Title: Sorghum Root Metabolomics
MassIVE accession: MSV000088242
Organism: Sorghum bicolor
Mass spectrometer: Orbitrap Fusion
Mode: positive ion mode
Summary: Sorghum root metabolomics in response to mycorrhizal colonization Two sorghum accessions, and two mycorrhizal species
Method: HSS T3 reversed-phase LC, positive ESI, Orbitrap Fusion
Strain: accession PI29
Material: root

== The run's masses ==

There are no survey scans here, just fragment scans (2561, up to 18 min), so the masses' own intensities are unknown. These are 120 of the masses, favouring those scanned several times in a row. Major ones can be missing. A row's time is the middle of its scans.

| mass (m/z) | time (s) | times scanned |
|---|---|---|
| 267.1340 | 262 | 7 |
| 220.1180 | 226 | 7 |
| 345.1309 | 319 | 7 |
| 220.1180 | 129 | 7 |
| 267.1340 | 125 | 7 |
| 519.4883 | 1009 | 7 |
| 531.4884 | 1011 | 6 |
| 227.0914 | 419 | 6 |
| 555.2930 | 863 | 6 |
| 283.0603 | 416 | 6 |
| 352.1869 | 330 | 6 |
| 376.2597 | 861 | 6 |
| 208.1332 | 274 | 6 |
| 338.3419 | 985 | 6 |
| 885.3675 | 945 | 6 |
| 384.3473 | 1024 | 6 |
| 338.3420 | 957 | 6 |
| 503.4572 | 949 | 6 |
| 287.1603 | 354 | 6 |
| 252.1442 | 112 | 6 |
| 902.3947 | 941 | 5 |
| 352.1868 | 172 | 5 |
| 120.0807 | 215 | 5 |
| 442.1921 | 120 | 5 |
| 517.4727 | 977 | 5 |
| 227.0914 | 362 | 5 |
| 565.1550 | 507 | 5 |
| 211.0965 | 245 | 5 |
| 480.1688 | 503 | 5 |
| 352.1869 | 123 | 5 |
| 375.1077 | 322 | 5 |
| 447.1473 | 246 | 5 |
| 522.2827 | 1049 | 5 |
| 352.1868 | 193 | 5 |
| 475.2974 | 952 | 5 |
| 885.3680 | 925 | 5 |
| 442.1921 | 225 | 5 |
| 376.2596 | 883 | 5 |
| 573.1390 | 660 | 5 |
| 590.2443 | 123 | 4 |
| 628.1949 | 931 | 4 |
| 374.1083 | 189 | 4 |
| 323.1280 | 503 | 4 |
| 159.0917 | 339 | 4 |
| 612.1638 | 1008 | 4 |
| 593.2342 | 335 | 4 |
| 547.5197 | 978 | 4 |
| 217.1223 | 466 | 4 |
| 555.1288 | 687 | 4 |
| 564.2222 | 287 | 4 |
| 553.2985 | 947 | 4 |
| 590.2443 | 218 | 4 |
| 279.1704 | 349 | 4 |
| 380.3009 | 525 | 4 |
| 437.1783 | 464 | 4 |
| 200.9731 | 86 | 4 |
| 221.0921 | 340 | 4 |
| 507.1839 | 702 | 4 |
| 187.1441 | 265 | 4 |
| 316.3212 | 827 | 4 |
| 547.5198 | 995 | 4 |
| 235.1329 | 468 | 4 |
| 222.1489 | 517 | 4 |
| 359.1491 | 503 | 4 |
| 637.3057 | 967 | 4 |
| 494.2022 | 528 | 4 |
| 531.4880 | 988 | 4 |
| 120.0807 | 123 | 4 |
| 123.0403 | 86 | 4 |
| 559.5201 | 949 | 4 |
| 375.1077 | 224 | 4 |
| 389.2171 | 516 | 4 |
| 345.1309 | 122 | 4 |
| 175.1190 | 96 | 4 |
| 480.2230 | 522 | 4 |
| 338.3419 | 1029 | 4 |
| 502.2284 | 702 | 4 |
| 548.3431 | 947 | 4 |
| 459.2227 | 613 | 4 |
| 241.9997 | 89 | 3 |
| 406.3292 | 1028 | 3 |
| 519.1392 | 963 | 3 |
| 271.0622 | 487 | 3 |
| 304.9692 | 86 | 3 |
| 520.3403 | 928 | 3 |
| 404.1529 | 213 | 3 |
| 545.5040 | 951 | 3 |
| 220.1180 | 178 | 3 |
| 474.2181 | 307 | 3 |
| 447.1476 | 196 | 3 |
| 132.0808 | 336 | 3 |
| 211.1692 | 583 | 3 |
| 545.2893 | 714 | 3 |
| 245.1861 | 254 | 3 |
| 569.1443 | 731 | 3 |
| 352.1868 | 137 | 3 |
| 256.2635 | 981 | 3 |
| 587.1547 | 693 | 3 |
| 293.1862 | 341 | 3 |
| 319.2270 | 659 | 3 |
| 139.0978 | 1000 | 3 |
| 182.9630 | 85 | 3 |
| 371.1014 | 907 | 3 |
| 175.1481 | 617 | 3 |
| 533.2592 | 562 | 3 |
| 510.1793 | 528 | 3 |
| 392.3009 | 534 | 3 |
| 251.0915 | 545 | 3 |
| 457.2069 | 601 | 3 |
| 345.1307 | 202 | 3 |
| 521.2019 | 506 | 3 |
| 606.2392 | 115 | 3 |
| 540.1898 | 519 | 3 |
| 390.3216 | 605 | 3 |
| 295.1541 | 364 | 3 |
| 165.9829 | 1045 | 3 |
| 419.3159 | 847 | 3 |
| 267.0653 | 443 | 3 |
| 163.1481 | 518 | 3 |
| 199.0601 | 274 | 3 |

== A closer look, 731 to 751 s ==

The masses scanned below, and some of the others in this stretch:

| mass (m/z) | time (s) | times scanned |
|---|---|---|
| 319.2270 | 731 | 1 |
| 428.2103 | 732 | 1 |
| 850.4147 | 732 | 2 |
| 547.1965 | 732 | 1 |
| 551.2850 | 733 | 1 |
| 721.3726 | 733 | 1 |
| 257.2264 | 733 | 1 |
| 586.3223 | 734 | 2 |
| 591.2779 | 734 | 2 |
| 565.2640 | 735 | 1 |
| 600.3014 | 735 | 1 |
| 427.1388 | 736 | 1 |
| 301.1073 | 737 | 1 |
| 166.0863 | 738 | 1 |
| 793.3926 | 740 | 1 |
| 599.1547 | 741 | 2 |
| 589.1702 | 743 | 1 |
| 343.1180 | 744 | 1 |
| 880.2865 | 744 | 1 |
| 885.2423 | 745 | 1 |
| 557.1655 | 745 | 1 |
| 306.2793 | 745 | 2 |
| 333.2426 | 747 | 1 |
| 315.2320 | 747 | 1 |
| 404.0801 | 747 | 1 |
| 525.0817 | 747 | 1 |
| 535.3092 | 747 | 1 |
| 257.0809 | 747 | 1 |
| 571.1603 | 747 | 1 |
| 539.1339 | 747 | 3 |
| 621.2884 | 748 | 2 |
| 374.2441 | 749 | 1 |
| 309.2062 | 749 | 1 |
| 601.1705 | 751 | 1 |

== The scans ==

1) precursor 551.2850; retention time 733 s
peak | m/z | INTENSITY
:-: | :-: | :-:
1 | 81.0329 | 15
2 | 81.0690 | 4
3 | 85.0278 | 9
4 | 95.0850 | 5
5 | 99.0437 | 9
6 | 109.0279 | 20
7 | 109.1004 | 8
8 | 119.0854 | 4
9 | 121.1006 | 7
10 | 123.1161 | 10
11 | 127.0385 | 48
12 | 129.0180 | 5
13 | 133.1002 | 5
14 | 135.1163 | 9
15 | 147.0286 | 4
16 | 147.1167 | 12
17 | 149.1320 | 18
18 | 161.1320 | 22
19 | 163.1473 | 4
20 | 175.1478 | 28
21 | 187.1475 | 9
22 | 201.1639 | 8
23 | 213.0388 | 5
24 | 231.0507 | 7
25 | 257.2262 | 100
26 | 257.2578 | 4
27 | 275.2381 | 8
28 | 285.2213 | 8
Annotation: [M+H]+ of C29H42O10; a weak lead is C=C1CC23CCC4C(C)(C(=O)OC5OC(COC(=O)CC(=O)O)C(O)C(O)C5O)CCCC4(C)C2CCC1C3 or something close to it. Estimated probability 0.50. Class: Prenol lipids.
Peaks: m/z 81.0329 C5H5O+; m/z 81.0690 C6H9+; m/z 85.0278 C4H5O2+; m/z 95.0850 C7H11+; m/z 99.0437 C5H7O2+; m/z 109.0279 C6H5O2+; m/z 109.1004 C8H13+; m/z 119.0854 C9H11+; m/z 121.1006 C9H13+; m/z 123.1161 C9H15+; m/z 127.0385 C6H7O3+; m/z 129.0180 C5H5O4+; m/z 133.1002 C10H13+; m/z 135.1163 C10H15+; m/z 147.1167 C11H15+; m/z 149.1320 C11H17+; m/z 161.1320 C12H17+; m/z 163.1473 C12H19+; m/z 175.1478 C13H19+; m/z 187.1475 C14H19+; m/z 201.1639 C15H21+; m/z 213.0388 C9H9O6+; m/z 257.2262 C19H29+; m/z 285.2213 C20H29O+
Possible structures for C29H42O10 [M+H]+ (probability): C=C1CC23CCC4C(C)(C(=O)OC5OC(COC(=O)CC(=O)O)C(O)C(O)C5O)CCCC4(C)C2CCC1C3: 0.28; C=C1CC23CCC4C(C)(C(=O)OC5OC(CO)C(O)C(O)C5OC(=O)CC(=O)O)CCCC4(C)C2CCC1C3: 0.04; none of these: 0.68

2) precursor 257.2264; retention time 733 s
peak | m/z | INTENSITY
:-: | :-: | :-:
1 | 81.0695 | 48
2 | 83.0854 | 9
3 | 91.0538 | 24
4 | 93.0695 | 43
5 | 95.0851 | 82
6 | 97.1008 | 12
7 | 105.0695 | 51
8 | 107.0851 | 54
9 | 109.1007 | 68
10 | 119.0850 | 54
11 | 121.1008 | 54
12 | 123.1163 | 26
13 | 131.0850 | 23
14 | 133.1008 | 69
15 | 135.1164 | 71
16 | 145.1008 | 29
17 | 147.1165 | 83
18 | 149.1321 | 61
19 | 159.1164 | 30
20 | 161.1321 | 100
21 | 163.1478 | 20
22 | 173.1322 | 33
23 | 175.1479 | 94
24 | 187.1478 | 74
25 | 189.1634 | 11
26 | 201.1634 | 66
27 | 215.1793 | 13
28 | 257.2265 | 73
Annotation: The ion is C19H29+. Estimated probability 1.00. Class: Steroids and steroid derivatives.
Peaks: m/z 81.0695 C6H9+; m/z 83.0854 C6H11+; m/z 91.0538 C7H7+; m/z 93.0695 C7H9+; m/z 95.0851 C7H11+; m/z 97.1008 C7H13+; m/z 105.0695 C8H9+; m/z 107.0851 C8H11+; m/z 109.1007 C8H13+; m/z 119.0850 C9H11+; m/z 121.1008 C9H13+; m/z 123.1163 C9H15+; m/z 131.0850 C10H11+; m/z 133.1008 C10H13+; m/z 135.1164 C10H15+; m/z 145.1008 C11H13+; m/z 147.1165 C11H15+; m/z 149.1321 C11H17+; m/z 159.1164 C12H15+ (C7H14 lost); m/z 161.1321 C12H17+ (C7H12 lost); m/z 163.1478 C12H19+ (C7H10 lost); m/z 173.1322 C13H17+ (C6H12 lost); m/z 175.1479 C13H19+ (C6H10 lost); m/z 187.1478 C14H19+ (C5H10 lost); m/z 189.1634 C14H21+ (C5H8 lost); m/z 201.1634 C15H21+ (C4H8 lost); m/z 215.1793 C16H23+ (C3H6 lost); m/z 257.2265 C19H29+ precursor

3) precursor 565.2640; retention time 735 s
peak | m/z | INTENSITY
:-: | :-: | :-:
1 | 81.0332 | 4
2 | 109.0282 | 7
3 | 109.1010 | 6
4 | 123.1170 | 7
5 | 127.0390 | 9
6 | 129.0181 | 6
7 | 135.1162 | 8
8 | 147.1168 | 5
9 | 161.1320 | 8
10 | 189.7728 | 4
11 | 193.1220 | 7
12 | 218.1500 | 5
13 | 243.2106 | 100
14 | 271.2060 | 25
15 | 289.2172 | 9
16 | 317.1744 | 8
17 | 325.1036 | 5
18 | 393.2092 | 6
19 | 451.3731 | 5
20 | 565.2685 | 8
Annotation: Best ion formula, uncertain: C29H41O11+. Estimated probability 0.74.
Peaks: m/z 81.0332 C5H5O+; m/z 109.0282 C6H5O2+; m/z 109.1010 C8H13+; m/z 123.1170 C9H15+; m/z 127.0390 C6H7O3+; m/z 129.0181 C5H5O4+; m/z 135.1162 C10H15+; m/z 147.1168 C11H15+; m/z 161.1320 C12H17+; m/z 193.1220 C12H17O2+; m/z 243.2106 C18H27+; m/z 317.1744 C19H25O4+; m/z 565.2685 C29H41O11+ precursor

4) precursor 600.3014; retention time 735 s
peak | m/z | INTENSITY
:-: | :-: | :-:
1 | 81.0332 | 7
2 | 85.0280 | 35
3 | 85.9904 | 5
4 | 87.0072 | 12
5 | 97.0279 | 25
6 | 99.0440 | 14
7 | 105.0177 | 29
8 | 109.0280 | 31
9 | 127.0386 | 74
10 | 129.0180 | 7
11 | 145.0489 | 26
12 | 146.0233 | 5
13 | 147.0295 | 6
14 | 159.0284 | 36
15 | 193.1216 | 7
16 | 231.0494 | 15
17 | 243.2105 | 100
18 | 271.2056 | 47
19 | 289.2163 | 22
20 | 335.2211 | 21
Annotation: Likely formula C29H42O12 ([M+NH4]+, ion C29H46NO12+). Estimated probability 0.98.
Peaks: m/z 81.0332 C5H5O+; m/z 85.0280 C4H5O2+; m/z 87.0072 C3H3O3+; m/z 97.0279 C5H5O2+; m/z 99.0440 C5H7O2+; m/z 105.0177 C3H5O4+; m/z 109.0280 C6H5O2+; m/z 127.0386 C6H7O3+; m/z 129.0180 C5H5O4+; m/z 145.0489 C6H9O4+; m/z 159.0284 C6H7O5+; m/z 193.1216 C12H17O2+; m/z 231.0494 C9H11O7+; m/z 243.2105 C18H27+; m/z 271.2056 C19H27O+; m/z 335.2211 C20H31O4+

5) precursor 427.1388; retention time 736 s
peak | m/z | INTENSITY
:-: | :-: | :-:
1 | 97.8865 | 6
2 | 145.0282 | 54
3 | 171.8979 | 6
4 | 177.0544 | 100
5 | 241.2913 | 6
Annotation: The ion is C23H23O8+. Estimated probability 0.92. Class: Cinnamic acids and derivatives.
Peaks: m/z 145.0282 C9H5O2+; m/z 177.0544 C10H9O3+
Possible structures for C23H24O9 [M+H-H2O]+ (probability): Diferuloyl glycerol, COc1cc(C=CC(=O)OCC(O)COC(=O)C=Cc2ccc(O)c(OC)c2)ccc1O: 0.25; 1,2-diferuloyl-glycerol, COc1cc(C=CC(=O)OCC(CO)OC(=O)C=Cc2ccc(O)c(OC)c2)ccc1O: 0.04; none of these: 0.71

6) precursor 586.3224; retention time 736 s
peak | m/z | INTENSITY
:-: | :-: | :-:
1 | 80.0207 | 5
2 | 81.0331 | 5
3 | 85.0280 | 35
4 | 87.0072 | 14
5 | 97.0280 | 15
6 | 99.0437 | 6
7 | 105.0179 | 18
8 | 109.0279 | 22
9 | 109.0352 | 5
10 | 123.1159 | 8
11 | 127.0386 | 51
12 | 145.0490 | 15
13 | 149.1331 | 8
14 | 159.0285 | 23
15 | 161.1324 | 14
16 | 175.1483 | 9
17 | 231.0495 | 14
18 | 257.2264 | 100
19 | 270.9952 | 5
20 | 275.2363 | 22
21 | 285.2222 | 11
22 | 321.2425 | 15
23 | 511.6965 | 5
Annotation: Likely formula C29H44O11 ([M+NH4]+, ion C29H48NO11+). Estimated probability 0.96.
Peaks: m/z 81.0331 C5H5O+; m/z 85.0280 C4H5O2+; m/z 87.0072 C3H3O3+; m/z 97.0280 C5H5O2+; m/z 99.0437 C5H7O2+; m/z 105.0179 C3H5O4+; m/z 109.0279 C6H5O2+; m/z 123.1159 C9H15+; m/z 127.0386 C6H7O3+; m/z 145.0490 C6H9O4+; m/z 159.0285 C6H7O5+; m/z 161.1324 C12H17+; m/z 175.1483 C13H19+; m/z 231.0495 C9H11O7+; m/z 257.2264 C19H29+; m/z 275.2363 C19H31O+

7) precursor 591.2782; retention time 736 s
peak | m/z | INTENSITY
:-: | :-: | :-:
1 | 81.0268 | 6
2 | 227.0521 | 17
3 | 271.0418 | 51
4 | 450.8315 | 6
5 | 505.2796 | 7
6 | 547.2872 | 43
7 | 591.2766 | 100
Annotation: Elutes with scan 6, and the two masses fit one molecule, C29H44O11, as [M+NH4]+ there and [M+Na]+ here. That would make the ion C29H44NaO11+.
Peaks: m/z 227.0521 C8H12NaO6+; m/z 271.0418 C9H12NaO8+; m/z 547.2872 C28H44NaO9+ (CO2 lost); m/z 591.2766 C29H44NaO11+ precursor

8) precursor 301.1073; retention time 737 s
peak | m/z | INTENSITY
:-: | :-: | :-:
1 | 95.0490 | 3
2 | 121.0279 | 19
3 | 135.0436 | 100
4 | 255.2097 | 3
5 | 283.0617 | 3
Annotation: Likely formula C17H16O5 ([M+H]+, ion C17H17O5+). Estimated probability 0.88.
Peaks: m/z 121.0279 C7H5O2+; m/z 135.0436 C8H7O2+

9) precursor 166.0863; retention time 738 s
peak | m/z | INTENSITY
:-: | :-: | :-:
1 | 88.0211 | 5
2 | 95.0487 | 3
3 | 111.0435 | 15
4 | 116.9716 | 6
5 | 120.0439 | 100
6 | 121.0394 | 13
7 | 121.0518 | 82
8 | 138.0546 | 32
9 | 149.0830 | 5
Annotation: [M+H]+ of C9H11NO2; best candidate, uncertain: (NE)-N-[(4-ethoxyphenyl)methylidene]hydroxylamine, CCOc1ccc(C=NO)cc1. Estimated probability 0.68.
Peaks: m/z 111.0435 C6H7O2+ (C3H5N lost); m/z 120.0439 C7H6NO+ (C2H6O lost); m/z 121.0518 C7H7NO+•; m/z 138.0546 C7H8NO2+ (C2H4 lost)
Possible structures for C9H11NO2 [M+H]+ (probability): (NE)-N-[(4-ethoxyphenyl)methylidene]hydroxylamine, CCOc1ccc(C=NO)cc1: 0.68; 4-(1-oxidoazetidin-1-ium-1-yl)phenol, [O-][N+]1(c2ccc(O)cc2)CCC1: 0.05; none of these: 0.27

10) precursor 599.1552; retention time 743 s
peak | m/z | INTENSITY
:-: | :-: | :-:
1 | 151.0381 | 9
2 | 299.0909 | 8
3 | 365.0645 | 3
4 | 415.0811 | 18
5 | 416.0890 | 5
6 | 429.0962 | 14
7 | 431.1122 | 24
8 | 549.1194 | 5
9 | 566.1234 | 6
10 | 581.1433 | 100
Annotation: Likely formula C33H26O11 ([M+H]+, ion C33H27O11+). Estimated probability 0.75.
Peaks: m/z 151.0381 C8H7O3+; m/z 299.0909 C17H15O5+; m/z 415.0811 C24H15O7+; m/z 429.0962 C25H17O7+; m/z 431.1122 C25H19O7+; m/z 581.1433 C33H25O10+ (H2O lost)

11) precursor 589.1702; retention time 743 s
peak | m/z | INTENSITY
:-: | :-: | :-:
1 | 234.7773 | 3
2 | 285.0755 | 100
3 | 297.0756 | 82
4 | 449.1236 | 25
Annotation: Best ion formula, uncertain: C32H29O11+. This ion alone may not settle the call. Estimated probability 0.77.
Peaks: m/z 285.0755 C16H13O5+; m/z 297.0756 C17H13O5+

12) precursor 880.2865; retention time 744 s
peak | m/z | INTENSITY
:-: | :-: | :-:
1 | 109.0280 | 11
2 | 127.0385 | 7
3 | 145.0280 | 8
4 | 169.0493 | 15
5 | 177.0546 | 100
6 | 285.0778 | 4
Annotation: [M+NH4]+ of C40H46O21; a weak lead is COc1cc(C=CC(=O)OCC2OC(COC(C)=O)(OC3OC(COC(C)=O)C(O)C(OC(C)=O)C3OC(C)=O)C(OC(=O)C=Cc3ccc(O)c(OC)c3)C2O)ccc1O or something close to it. Estimated probability 0.53. Class: Carboxylic acids and derivatives.
Peaks: m/z 109.0280 C6H5O2+; m/z 127.0385 C6H7O3+; m/z 145.0280 C9H5O2+; m/z 169.0493 C8H9O4+; m/z 177.0546 C10H9O3+

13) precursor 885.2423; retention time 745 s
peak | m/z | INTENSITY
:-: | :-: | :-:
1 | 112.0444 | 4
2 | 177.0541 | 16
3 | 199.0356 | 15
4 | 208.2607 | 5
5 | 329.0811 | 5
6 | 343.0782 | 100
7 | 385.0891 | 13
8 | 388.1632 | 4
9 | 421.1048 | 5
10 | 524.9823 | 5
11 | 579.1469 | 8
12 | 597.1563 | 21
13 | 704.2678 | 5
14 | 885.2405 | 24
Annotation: Appears at about the same time as scan 12, and together they fit one molecule, C40H46O21, as [M+NH4]+ there and [M+Na]+ here. Going by this scan only: COc1cc(C=CC(=O)OCC2OC(COC(C)=O)(OC3OC(COC(C)=O)C(OC(C)=O)C(O)C3OC(C)=O)C(OC(=O)C=Cc3ccc(O)c(OC)c3)C2O)ccc1O or a close isomer (C40H46O21, [M+Na]+). Estimated probability 0.94. Class: Carboxylic acids and derivatives.
Peaks: m/z 177.0541 C10H9O3+; m/z 199.0356 C10H8NaO3+; m/z 343.0782 C16H16NaO7+; m/z 385.0891 C18H18NaO8+; m/z 421.1048 C27H17O5+; m/z 597.1563 C28H30NaO13+; m/z 885.2405 C40H46NaO21+ precursor
Possible structures for C40H46O21 [M+Na]+ (probability): COc1cc(C=CC(=O)OCC2OC(COC(C)=O)(OC3OC(COC(C)=O)C(OC(C)=O)C(O)C3OC(C)=O)C(OC(=O)C=Cc3ccc(O)c(OC)c3)C2O)ccc1O: 0.17; COc1cc(C=CC(=O)OCC2OC(COC(C)=O)(OC3OC(COC(C)=O)C(O)C(OC(C)=O)C3OC(C)=O)C(OC(=O)C=Cc3ccc(O)c(OC)c3)C2O)ccc1O: 0.10; COc1cc(C=CC(=O)OCC2OC(COC(C)=O)(OC3OC(COC(C)=O)C(OC(C)=O)C(OC(C)=O)C3O)C(OC(=O)C=Cc3ccc(O)c(OC)c3)C2O)ccc1O: 0.06; COc1cc(C=CC(=O)OCC2OC(CO)(OC3OC(COC(C)=O)C(OC(C)=O)C(O)C3OC(C)=O)C(OC(=O)C=Cc3ccc(OC(C)=O)c(OC)c3)C2O)ccc1O (in silico): 0.04; none of these: 0.63

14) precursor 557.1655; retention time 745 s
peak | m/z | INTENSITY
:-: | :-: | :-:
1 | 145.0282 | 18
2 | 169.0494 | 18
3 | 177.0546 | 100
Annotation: The ion is C28H29O12+. Estimated probability 0.91. Class: Cinnamic acids and derivatives.
Peaks: m/z 145.0282 C9H5O2+; m/z 169.0494 C8H9O4+; m/z 177.0546 C10H9O3+

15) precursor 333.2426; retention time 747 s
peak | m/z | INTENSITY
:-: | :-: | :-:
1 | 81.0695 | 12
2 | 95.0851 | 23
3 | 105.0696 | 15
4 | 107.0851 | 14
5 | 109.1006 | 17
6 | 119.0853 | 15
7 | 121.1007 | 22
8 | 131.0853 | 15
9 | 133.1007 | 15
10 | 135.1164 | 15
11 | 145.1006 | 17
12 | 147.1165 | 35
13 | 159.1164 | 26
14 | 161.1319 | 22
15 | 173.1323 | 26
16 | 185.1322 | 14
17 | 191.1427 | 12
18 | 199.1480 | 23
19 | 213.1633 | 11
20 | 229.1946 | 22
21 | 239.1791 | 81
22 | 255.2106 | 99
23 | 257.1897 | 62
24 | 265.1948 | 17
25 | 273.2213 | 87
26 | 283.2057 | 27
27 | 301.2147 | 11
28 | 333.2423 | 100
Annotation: Likely formula C21H32O3 ([M+H]+, ion C21H33O3+). Estimated probability 0.82.
Peaks: m/z 81.0695 C6H9+; m/z 95.0851 C7H11+; m/z 105.0696 C8H9+; m/z 107.0851 C8H11+; m/z 109.1006 C8H13+; m/z 119.0853 C9H11+; m/z 121.1007 C9H13+; m/z 131.0853 C10H11+; m/z 133.1007 C10H13+; m/z 135.1164 C10H15+; m/z 145.1006 C11H13+; m/z 147.1165 C11H15+; m/z 159.1164 C12H15+; m/z 161.1319 C12H17+; m/z 173.1323 C13H17+; m/z 185.1322 C14H17+; m/z 191.1427 C13H19O+; m/z 199.1480 C15H19+; m/z 213.1633 C16H21+; m/z 229.1946 C17H25+; m/z 239.1791 C18H23+; m/z 255.2106 C19H27+ (C2H6O3 lost); m/z 257.1897 C18H25O+ (C3H8O2 lost); m/z 265.1948 C20H25+; m/z 273.2213 C19H29O+ (C2H4O2 lost); m/z 301.2147 C20H29O2+ (CH4O lost); m/z 333.2423 C21H33O3+ precursor
Possible structures for C21H32O3 [M+H]+ (probability): COC(=O)C1(C)CCCC2(C)C1CCC13CC(C)(CCC12)CC3=O: 0.06; COC(=O)C1(C)CCCC2(C)C3CCC4CC3(CCC12)CC41CO1: 0.04; none of these: 0.90

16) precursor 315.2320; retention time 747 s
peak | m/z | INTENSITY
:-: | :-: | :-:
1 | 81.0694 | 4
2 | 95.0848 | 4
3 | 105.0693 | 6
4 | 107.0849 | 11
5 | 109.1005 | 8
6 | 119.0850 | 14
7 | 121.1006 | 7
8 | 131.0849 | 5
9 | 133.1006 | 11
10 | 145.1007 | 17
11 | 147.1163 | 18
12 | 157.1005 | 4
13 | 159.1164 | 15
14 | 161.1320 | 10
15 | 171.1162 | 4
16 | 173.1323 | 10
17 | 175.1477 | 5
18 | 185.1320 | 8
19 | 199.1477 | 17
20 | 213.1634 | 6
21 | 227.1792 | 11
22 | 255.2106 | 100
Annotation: Comes out with scan 15, and the two masses fit one molecule, C21H32O3, as [M+H]+ there and [M+H-H2O]+ here. That would make the ion C21H31O2+.
Peaks: m/z 95.0848 C7H11+; m/z 105.0693 C8H9+; m/z 107.0849 C8H11+; m/z 109.1005 C8H13+; m/z 119.0850 C9H11+; m/z 121.1006 C9H13+; m/z 131.0849 C10H11+; m/z 133.1006 C10H13+; m/z 145.1007 C11H13+; m/z 147.1163 C11H15+; m/z 157.1005 C12H13+; m/z 159.1164 C12H15+; m/z 161.1320 C12H17+; m/z 173.1323 C13H17+; m/z 175.1477 C13H19+; m/z 185.1320 C14H17+; m/z 199.1477 C15H19+; m/z 213.1634 C16H21+; m/z 227.1792 C17H23+ (C4H8O2 lost); m/z 255.2106 C19H27+ (C2H4O2 lost)

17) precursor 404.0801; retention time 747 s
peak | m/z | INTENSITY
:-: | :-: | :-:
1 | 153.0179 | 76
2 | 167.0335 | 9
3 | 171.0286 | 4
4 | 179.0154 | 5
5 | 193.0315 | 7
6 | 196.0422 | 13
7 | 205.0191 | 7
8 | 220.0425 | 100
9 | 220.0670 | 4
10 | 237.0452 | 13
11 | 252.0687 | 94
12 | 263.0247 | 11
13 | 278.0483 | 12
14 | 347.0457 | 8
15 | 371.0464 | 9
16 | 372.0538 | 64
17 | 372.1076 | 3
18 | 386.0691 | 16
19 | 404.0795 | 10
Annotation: Likely formula C19H17NO7S ([M+H]+, ion C19H18NO7S+). Estimated probability 0.86.
Peaks: m/z 153.0179 C7H5O4+; m/z 167.0335 C8H7O4+; m/z 171.0286 C7H7O5+; m/z 179.0154 C9H7O2S+; m/z 193.0315 C10H9O2S+; m/z 196.0422 C9H10NO2S+; m/z 220.0425 C11H10NO2S+; m/z 237.0452 C11H11NO3S+•; m/z 252.0687 C12H14NO3S+; m/z 263.0247 C12H9NO4S+•; m/z 386.0691 C19H16NO6S+ (H2O lost); m/z 404.0795 C19H18NO7S+ precursor

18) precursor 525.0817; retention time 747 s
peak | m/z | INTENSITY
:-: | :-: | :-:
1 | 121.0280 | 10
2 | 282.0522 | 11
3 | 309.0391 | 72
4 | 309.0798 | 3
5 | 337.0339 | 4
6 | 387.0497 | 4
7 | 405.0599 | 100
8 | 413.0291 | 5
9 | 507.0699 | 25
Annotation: Likely formula C29H16O10 ([M+H]+, ion C29H17O10+). Estimated probability 0.94.
Peaks: m/z 121.0280 C7H5O2+; m/z 282.0522 C16H10O5+•; m/z 309.0391 C17H9O6+; m/z 405.0599 C22H13O8+; m/z 507.0699 C29H15O9+ (H2O lost)
Possible structures for C29H16O10 [M+H]+ (probability): Cc1cc(O)c2c(c1)C(=O)c1c(c(O)cc(O)c1-c1c(O)cc(O)c3c1C(=O)c1cccc(O)c1C3=O)C2=O (in silico): 0.10; Cc1cc(O)c2c(c1)C(=O)c1cc(O)c(-c3c(O)cc4c(c3O)C(=O)c3c(O)cccc3C4=O)c(O)c1C2=O (in silico): 0.08; none of these: 0.82

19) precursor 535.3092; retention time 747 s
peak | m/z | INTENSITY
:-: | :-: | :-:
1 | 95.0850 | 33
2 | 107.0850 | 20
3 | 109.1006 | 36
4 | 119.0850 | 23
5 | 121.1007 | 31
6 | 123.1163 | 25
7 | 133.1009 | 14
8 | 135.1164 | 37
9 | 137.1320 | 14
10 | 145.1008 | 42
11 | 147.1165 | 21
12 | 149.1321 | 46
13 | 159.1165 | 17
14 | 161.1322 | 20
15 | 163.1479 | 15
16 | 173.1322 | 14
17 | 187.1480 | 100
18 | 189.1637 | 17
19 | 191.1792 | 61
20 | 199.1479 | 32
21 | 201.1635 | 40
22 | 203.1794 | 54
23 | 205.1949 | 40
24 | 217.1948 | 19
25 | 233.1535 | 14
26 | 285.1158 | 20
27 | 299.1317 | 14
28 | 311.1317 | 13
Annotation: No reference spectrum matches. No formula scored well. Small ions: 173.1322 C13H17+, 163.1479 C12H19+, 161.1322 C12H17+, 159.1165 C12H15+, 149.1321 C11H17+, 147.1165 C11H15+, 145.1008 C11H13+, 137.1320 C10H17+, 135.1164 C10H15+, 133.1009 C10H13+, 123.1163 C9H15+, 121.1007 C9H13+, 119.0850 C9H11+, 109.1006 C8H13+, 107.0850 C8H11+, 95.0850 C7H11+.

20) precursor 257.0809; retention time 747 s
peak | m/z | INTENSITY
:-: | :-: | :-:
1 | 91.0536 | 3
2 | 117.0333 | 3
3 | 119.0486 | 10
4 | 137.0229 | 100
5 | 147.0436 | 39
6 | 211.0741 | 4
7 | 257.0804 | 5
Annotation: C15H12O4, seen as [M+H]+. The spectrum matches isoliquiritigenin, O=C(C=Cc1ccc(O)cc1)c1ccc(O)cc1O (MSI level 2). Could also be Liquiritigenin (O=C1CC(c2ccc(O)cc2)Oc2cc(O)ccc21). Compound class: Phenylpropanoids and polyketides / Linear 1,3-diarylpropanoids.
Peaks: m/z 117.0333 C8H5O+; m/z 119.0486 C8H7O+; m/z 137.0229 C7H5O3+; m/z 147.0436 C9H7O2+; m/z 211.0741 C14H11O2+ (CH2O2 lost); m/z 257.0804 C15H13O4+ precursor

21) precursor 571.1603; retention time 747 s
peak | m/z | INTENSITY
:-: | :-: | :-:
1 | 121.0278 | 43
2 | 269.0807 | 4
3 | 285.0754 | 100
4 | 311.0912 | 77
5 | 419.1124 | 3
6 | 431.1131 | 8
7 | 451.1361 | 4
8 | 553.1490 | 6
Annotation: Likely formula C32H26O10 ([M+H]+, ion C32H27O10+). Estimated probability 0.72.
Peaks: m/z 121.0278 C7H5O2+; m/z 269.0807 C16H13O4+; m/z 285.0754 C16H13O5+; m/z 311.0912 C18H15O5+; m/z 451.1361 C25H23O8+; m/z 553.1490 C32H25O9+ (H2O lost)

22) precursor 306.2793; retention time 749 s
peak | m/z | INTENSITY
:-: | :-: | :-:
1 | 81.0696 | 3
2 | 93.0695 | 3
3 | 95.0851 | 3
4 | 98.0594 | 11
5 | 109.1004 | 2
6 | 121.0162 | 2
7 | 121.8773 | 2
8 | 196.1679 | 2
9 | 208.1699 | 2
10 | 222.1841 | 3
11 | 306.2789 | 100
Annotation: Likely formula C20H35NO ([M+H]+, ion C20H36NO+). Estimated probability 0.92.
Peaks: m/z 81.0696 C6H9+; m/z 93.0695 C7H9+; m/z 95.0851 C7H11+; m/z 98.0594 C5H8NO+; m/z 109.1004 C8H13+; m/z 208.1699 C13H22NO+ (C7H14 lost); m/z 222.1841 C14H24NO+ (C6H12 lost); m/z 306.2789 C20H36NO+ precursor

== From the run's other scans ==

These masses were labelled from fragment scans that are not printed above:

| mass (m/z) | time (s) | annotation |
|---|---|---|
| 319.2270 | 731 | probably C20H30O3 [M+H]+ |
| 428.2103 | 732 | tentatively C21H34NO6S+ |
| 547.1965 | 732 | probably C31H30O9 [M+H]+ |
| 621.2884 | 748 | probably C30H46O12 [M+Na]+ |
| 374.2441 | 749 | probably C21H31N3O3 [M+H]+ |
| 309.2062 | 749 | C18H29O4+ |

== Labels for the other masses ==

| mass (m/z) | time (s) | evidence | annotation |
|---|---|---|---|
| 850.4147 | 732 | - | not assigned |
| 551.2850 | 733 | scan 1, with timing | tentatively C=C1CC23CCC4C(C)(C(=O)OC5OC(COC(=O)CC(=O)O)C(O)C(O)C5O)CCCC4(C)C2CCC1C3 or an isomer, C29H42O10 [M+H]+, though it may just be [M+H-H2O]+ of the molecule that gives 586.3223 (C29H44O11) |
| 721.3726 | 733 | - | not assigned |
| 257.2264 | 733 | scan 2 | C19H29+ |
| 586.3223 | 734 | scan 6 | probably C29H44O11 [M+NH4]+ |
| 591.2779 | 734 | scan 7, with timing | probably [M+Na]+ of the molecule that gives 586.3223 (C29H44O11) |
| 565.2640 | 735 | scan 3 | tentatively C29H41O11+ |
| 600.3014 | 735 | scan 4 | probably C29H42O12 [M+NH4]+ |
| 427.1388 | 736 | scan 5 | C23H23O8+ |
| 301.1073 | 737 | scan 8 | probably C17H16O5 [M+H]+ |
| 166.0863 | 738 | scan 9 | tentatively (NE)-N-[(4-ethoxyphenyl)methylidene]hydroxylamine, C9H11NO2 [M+H]+ |
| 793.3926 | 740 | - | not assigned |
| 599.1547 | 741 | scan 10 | probably C33H26O11 [M+H]+ |
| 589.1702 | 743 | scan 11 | tentatively C32H29O11+ |
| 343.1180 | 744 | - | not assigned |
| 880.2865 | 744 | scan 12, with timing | tentatively COc1cc(C=CC(=O)OCC2OC(COC(C)=O)(OC3OC(COC(C)=O)C(O)C(OC(C)=O)C3OC(C)=O)C(OC(=O)C=Cc3ccc(O)c(OC)c3)C2O)ccc1O or an isomer, C40H46O21 [M+NH4]+, though it may just be [M+NH4]+ of the molecule that gives 885.2423 (C40H46O21) |
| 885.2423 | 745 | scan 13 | COc1cc(C=CC(=O)OCC2OC(COC(C)=O)(OC3OC(COC(C)=O)C(OC(C)=O)C(O)C3OC(C)=O)C(OC(=O)C=Cc3ccc(O)c(OC)c3)C2O)ccc1O or an isomer, C40H46O21 [M+Na]+ |
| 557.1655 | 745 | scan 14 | C28H29O12+ |
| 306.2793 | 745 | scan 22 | probably C20H35NO [M+H]+ |
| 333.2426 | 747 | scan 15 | probably C21H32O3 [M+H]+ |
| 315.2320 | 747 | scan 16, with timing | probably [M+H-H2O]+ of the molecule that gives 333.2426 (C21H32O3) |
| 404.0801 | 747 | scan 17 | probably C19H17NO7S [M+H]+ |
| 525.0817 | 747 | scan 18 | probably C29H16O10 [M+H]+ |
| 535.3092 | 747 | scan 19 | not assigned |
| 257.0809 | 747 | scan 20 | putatively isoliquiritigenin or an isomer, C15H12O4 [M+H]+ |
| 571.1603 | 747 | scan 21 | probably C32H26O10 [M+H]+ |
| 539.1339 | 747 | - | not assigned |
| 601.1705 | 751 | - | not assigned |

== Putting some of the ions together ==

- At 734 s, 2 masses probably come from one molecule, C29H44O11: 586.3223 [M+NH4]+ and 591.2779 [M+Na]+.
- At 747 s, 2 masses probably come from one molecule, C21H32O3: 333.2426 [M+H]+ and 315.2320 [M+H-H2O]+.